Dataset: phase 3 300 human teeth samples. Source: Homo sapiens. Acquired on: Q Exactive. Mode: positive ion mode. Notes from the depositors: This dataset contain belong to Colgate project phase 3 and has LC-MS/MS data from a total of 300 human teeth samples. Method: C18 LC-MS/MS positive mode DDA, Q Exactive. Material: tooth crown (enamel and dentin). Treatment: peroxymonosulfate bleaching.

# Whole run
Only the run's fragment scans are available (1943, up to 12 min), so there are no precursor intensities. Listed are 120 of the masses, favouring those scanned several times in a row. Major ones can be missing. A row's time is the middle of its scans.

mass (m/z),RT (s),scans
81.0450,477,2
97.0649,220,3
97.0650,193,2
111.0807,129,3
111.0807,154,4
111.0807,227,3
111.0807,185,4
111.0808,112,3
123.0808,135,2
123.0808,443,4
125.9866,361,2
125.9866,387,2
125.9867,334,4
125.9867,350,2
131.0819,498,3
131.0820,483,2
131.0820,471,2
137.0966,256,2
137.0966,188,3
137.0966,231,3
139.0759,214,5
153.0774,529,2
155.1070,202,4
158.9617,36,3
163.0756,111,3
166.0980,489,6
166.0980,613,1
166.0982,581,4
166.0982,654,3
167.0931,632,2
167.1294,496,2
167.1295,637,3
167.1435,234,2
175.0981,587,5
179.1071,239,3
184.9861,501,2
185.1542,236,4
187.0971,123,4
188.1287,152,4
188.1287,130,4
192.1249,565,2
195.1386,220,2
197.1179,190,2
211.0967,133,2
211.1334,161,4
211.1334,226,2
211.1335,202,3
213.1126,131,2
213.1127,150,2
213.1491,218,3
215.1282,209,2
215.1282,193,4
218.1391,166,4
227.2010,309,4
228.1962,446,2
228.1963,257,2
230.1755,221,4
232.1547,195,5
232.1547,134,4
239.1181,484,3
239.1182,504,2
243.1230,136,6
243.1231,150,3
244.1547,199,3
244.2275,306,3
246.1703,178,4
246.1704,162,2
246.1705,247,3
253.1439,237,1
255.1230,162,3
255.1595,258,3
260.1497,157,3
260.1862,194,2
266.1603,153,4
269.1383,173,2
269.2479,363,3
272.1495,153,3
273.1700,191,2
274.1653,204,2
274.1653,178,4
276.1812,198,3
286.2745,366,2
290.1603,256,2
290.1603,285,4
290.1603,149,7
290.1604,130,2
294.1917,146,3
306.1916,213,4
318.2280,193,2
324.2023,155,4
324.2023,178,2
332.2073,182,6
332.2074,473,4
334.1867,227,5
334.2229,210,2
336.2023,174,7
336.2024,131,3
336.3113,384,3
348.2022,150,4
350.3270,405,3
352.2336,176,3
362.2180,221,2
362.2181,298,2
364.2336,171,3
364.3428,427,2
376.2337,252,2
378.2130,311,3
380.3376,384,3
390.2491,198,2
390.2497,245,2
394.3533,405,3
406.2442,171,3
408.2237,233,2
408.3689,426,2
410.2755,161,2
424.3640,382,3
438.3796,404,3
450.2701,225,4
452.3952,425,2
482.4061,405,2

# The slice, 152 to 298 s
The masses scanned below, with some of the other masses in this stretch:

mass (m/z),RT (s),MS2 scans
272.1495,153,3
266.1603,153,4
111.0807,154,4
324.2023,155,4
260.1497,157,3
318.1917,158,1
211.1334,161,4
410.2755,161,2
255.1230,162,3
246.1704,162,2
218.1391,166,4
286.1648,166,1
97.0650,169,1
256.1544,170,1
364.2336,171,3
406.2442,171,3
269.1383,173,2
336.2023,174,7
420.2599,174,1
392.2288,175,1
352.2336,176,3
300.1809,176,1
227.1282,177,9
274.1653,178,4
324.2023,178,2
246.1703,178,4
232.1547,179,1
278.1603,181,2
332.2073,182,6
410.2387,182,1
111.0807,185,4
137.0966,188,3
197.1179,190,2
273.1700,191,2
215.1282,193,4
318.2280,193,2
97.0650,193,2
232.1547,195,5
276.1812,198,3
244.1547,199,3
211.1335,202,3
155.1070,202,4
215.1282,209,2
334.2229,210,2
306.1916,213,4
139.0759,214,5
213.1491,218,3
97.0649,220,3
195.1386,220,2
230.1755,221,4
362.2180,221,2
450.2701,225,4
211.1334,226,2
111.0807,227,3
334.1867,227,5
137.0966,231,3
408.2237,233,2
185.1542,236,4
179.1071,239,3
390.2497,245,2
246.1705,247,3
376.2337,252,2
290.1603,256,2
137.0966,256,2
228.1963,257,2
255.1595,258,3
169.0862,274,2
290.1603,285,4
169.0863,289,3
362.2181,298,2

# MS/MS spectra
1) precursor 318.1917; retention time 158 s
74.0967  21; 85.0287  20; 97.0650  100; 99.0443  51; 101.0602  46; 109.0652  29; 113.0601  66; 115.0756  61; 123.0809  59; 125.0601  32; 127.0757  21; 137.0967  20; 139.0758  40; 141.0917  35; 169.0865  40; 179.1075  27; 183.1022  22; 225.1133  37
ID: The ion is C15H28NO6+.

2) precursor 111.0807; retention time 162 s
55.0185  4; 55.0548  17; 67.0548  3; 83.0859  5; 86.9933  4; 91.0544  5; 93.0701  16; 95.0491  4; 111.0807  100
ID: The ion is C7H11O+.

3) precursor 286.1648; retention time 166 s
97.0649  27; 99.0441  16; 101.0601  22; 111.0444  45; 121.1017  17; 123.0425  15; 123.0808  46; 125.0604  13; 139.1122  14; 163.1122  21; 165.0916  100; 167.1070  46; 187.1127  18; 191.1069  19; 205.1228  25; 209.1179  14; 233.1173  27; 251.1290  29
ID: Ion formula probably C14H24NO5+.

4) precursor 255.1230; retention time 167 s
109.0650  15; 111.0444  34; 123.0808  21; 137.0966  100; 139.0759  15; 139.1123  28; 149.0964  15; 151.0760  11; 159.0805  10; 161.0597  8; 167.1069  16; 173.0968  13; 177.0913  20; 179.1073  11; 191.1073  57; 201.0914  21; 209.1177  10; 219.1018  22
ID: C13H19O5+; most likely C13H18O5 as [M+H]+. No structure assigned.

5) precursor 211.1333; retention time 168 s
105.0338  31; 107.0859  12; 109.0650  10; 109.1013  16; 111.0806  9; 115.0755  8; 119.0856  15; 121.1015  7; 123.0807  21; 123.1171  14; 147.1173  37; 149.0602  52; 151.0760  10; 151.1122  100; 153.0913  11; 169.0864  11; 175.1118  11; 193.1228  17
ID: The ion is C12H19O3+.

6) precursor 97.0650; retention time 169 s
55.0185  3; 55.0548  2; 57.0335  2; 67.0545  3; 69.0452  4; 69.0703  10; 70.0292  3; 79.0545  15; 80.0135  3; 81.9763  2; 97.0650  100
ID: The ion is C6H9O+.

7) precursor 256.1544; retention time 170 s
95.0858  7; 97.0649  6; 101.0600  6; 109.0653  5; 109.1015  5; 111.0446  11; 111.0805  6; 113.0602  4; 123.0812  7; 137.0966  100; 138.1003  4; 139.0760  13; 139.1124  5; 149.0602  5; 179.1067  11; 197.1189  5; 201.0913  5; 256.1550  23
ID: The ion is C13H22NO4+.

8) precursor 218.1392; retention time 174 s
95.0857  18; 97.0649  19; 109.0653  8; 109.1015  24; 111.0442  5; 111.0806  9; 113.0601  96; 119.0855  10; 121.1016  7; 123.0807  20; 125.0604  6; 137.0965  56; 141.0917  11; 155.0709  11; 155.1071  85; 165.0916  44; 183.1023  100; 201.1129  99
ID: The ion is C10H20NO4+.

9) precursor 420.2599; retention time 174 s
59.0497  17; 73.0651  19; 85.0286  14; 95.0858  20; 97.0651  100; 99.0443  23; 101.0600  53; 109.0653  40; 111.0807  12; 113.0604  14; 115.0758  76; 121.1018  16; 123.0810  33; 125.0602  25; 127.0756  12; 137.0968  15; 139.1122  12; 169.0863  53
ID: C20H38NO8+; most likely C20H34O8 as [M+NH4]+. No structure assigned.

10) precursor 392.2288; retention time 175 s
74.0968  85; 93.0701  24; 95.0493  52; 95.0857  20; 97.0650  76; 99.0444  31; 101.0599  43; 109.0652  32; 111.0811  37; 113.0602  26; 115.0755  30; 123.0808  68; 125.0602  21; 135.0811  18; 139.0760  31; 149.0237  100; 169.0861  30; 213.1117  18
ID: The ion is C18H34NO8+.

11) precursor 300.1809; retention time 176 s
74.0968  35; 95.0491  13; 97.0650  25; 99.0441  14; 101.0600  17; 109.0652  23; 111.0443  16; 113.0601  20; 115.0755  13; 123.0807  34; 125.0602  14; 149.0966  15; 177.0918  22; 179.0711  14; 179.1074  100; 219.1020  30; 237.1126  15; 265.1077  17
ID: The ion is C15H26NO5+.

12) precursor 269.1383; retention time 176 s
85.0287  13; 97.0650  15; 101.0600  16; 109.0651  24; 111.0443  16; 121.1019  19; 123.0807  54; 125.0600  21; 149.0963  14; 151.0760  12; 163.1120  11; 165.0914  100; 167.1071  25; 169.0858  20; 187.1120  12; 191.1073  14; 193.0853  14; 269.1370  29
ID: The ion is C14H21O5+.

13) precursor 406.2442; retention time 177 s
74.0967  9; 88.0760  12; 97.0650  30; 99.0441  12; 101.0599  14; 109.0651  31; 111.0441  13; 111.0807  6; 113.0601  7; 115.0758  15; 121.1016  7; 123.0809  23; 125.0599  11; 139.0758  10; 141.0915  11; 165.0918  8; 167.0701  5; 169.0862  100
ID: C19H36NO8+; most likely C19H32O8 as [M+NH4]+. No structure assigned.

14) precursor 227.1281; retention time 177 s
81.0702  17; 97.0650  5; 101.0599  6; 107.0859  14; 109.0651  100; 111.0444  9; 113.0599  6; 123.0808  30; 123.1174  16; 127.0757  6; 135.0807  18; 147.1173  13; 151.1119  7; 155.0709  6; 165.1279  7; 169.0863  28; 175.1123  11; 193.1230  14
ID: The ion is C12H19O4+.

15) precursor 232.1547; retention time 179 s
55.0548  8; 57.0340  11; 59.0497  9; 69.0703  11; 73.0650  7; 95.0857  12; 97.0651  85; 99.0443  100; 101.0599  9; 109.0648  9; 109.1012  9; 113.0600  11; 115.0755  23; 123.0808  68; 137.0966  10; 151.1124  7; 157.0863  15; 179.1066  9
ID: The ion is C11H22NO4+.

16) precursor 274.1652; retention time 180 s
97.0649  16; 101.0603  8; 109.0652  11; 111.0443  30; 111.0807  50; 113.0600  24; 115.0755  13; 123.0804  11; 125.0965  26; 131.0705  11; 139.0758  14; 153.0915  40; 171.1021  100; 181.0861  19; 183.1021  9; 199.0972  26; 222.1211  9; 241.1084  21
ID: C13H24NO5+; most likely C13H20O5 as [M+NH4]+. No structure assigned.

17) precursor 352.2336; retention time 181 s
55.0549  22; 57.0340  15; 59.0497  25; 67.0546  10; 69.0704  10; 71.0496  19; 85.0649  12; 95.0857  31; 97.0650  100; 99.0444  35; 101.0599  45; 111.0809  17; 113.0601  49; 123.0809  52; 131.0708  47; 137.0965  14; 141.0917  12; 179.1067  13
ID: C16H34NO7+; most likely C16H30O7 as [M+NH4]+. No structure assigned. Likely class: Organooxygen compounds.

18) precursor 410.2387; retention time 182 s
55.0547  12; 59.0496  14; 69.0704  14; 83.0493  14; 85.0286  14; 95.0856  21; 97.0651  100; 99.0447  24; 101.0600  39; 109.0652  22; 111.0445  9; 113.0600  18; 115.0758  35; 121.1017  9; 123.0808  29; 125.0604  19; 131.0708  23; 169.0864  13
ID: C18H36NO9+; most likely C18H32O9 as [M+NH4]+. No structure assigned.

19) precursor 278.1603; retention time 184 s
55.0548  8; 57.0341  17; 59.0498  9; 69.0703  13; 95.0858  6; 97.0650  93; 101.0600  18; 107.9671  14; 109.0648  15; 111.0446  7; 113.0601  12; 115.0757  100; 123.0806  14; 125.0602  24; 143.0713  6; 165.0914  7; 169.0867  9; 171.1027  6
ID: C12H24NO6+; most likely C12H20O6 as [M+NH4]+. No structure assigned.

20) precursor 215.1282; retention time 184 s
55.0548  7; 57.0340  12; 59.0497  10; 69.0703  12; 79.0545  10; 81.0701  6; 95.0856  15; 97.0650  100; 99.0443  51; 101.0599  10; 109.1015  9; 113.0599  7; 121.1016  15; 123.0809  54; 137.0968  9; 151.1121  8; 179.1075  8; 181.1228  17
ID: C11H19O4+; most likely C11H18O4 as [M+H]+. No structure assigned.

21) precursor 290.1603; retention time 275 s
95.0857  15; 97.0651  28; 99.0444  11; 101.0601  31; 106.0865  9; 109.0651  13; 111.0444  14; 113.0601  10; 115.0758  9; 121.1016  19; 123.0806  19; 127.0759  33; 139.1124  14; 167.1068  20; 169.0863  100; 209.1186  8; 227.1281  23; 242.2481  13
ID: C13H24NO6+; most likely C13H20O6 as [M+NH4]+. No structure assigned.

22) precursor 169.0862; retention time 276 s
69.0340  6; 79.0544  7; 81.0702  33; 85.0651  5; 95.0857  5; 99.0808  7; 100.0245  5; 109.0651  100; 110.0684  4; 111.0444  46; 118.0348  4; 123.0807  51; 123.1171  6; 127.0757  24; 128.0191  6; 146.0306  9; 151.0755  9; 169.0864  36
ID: The ion is C9H13O3+.

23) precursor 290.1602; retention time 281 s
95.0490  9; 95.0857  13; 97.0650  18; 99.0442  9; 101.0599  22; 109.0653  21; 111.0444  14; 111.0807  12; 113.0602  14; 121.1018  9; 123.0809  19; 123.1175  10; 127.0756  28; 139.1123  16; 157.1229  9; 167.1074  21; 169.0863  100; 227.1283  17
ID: The ion is C13H24NO6+.

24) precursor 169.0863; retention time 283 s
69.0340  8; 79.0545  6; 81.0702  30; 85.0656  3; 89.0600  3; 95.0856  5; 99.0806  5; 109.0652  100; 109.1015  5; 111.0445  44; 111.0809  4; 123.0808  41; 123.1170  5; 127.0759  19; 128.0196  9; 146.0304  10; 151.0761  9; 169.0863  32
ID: The ion is C9H13O3+.

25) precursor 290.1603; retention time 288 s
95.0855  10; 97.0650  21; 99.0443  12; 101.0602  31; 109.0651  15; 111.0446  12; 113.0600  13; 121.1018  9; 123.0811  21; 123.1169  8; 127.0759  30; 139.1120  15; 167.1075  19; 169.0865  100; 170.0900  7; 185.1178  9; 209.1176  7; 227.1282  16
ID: C13H24NO6+; most likely C13H20O6 as [M+NH4]+. No structure assigned.

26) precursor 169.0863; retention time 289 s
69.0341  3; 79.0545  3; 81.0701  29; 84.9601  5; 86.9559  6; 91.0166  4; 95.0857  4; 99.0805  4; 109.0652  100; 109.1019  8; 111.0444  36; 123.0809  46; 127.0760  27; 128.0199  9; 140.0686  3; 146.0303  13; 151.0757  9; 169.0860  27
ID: The ion is C9H13O3+.

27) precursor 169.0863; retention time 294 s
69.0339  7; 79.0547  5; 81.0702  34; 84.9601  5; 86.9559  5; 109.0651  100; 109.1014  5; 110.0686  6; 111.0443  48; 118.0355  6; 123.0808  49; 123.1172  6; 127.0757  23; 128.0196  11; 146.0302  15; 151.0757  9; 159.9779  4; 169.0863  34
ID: The ion is C9H13O3+.

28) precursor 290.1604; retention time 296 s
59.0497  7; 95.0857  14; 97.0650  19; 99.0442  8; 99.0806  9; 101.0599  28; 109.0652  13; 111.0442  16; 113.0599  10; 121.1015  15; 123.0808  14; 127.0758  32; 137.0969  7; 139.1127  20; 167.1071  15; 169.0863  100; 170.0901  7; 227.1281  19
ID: C13H24NO6+; most likely C13H20O6 as [M+NH4]+. No structure assigned.

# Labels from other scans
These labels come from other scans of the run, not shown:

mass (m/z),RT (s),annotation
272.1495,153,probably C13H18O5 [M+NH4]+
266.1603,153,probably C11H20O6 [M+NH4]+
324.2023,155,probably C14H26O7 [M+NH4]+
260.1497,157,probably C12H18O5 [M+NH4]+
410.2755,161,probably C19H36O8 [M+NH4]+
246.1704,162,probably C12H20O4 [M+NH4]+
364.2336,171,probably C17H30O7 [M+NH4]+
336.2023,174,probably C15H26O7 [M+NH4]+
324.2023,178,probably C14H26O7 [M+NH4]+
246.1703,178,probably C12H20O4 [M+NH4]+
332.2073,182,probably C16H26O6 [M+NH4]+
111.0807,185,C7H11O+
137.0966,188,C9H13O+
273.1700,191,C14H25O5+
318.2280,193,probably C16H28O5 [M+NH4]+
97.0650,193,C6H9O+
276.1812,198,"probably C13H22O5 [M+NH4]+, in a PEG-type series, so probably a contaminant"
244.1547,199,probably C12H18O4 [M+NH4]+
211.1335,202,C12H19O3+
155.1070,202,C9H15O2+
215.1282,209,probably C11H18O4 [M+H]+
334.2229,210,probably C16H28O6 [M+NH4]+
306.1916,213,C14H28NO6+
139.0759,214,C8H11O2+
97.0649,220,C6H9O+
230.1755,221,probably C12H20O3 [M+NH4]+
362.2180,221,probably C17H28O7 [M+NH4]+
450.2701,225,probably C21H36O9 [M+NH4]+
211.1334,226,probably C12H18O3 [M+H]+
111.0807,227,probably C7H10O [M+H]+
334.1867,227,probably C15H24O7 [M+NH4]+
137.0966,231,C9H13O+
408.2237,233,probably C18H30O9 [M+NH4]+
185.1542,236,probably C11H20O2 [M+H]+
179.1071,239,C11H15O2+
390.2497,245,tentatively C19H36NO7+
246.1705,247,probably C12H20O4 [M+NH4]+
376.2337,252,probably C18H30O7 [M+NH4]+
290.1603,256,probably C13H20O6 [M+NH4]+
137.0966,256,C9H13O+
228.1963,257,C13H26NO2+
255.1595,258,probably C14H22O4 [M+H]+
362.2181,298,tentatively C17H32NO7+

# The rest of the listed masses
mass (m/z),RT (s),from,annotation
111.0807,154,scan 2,C7H11O+
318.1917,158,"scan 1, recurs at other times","C15H28NO6+ (perhaps background, or a peak's tail)"
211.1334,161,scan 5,C12H19O3+
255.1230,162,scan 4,probably C13H18O5 [M+H]+
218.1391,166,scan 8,C10H20NO4+
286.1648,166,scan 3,tentatively C14H24NO5+
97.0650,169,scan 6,C6H9O+
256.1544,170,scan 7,C13H22NO4+
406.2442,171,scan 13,probably C19H32O8 [M+NH4]+
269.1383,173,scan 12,C14H21O5+
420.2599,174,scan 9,probably C20H34O8 [M+NH4]+
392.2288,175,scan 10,C18H34NO8+
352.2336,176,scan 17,probably C16H30O7 [M+NH4]+
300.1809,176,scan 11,C15H26NO5+
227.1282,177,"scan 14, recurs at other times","C12H19O4+ (perhaps background, or a peak's tail)"
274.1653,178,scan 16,probably C13H20O5 [M+NH4]+
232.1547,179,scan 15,"C11H22NO4+, in a PEG-type series, so probably a contaminant"
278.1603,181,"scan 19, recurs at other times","probably C12H20O6 [M+NH4]+ (perhaps background, or a peak's tail)"
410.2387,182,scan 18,probably C18H32O9 [M+NH4]+
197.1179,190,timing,probably [M+H-H2O]+ of the molecule that gives 215.1282 (C11H18O4)
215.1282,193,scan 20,probably C11H18O4 [M+H]+
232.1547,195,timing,probably [M+NH4]+ of the molecule that gives 215.1282 (C11H18O4)
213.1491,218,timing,probably [M+H]+ of the molecule that gives 230.1755 (C12H20O3)
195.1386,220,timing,probably [M+H-H2O]+ of the molecule that gives 230.1755 (C12H20O3)
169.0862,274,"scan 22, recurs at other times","C9H13O3+ (perhaps background, or a peak's tail)"
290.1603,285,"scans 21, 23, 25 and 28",probably C13H20O6 [M+NH4]+
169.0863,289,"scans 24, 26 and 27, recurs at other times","C9H13O3+ (perhaps background, or a peak's tail)"

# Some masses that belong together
- At 193 s, 3 masses probably come from one molecule, C11H18O4: 215.1282 [M+H]+, 232.1547 [M+NH4]+ and 197.1179 [M+H-H2O]+.
- At 221 s, 3 masses probably come from one molecule, C12H20O3: 230.1755 [M+NH4]+, 213.1491 [M+H]+ and 195.1386 [M+H-H2O]+.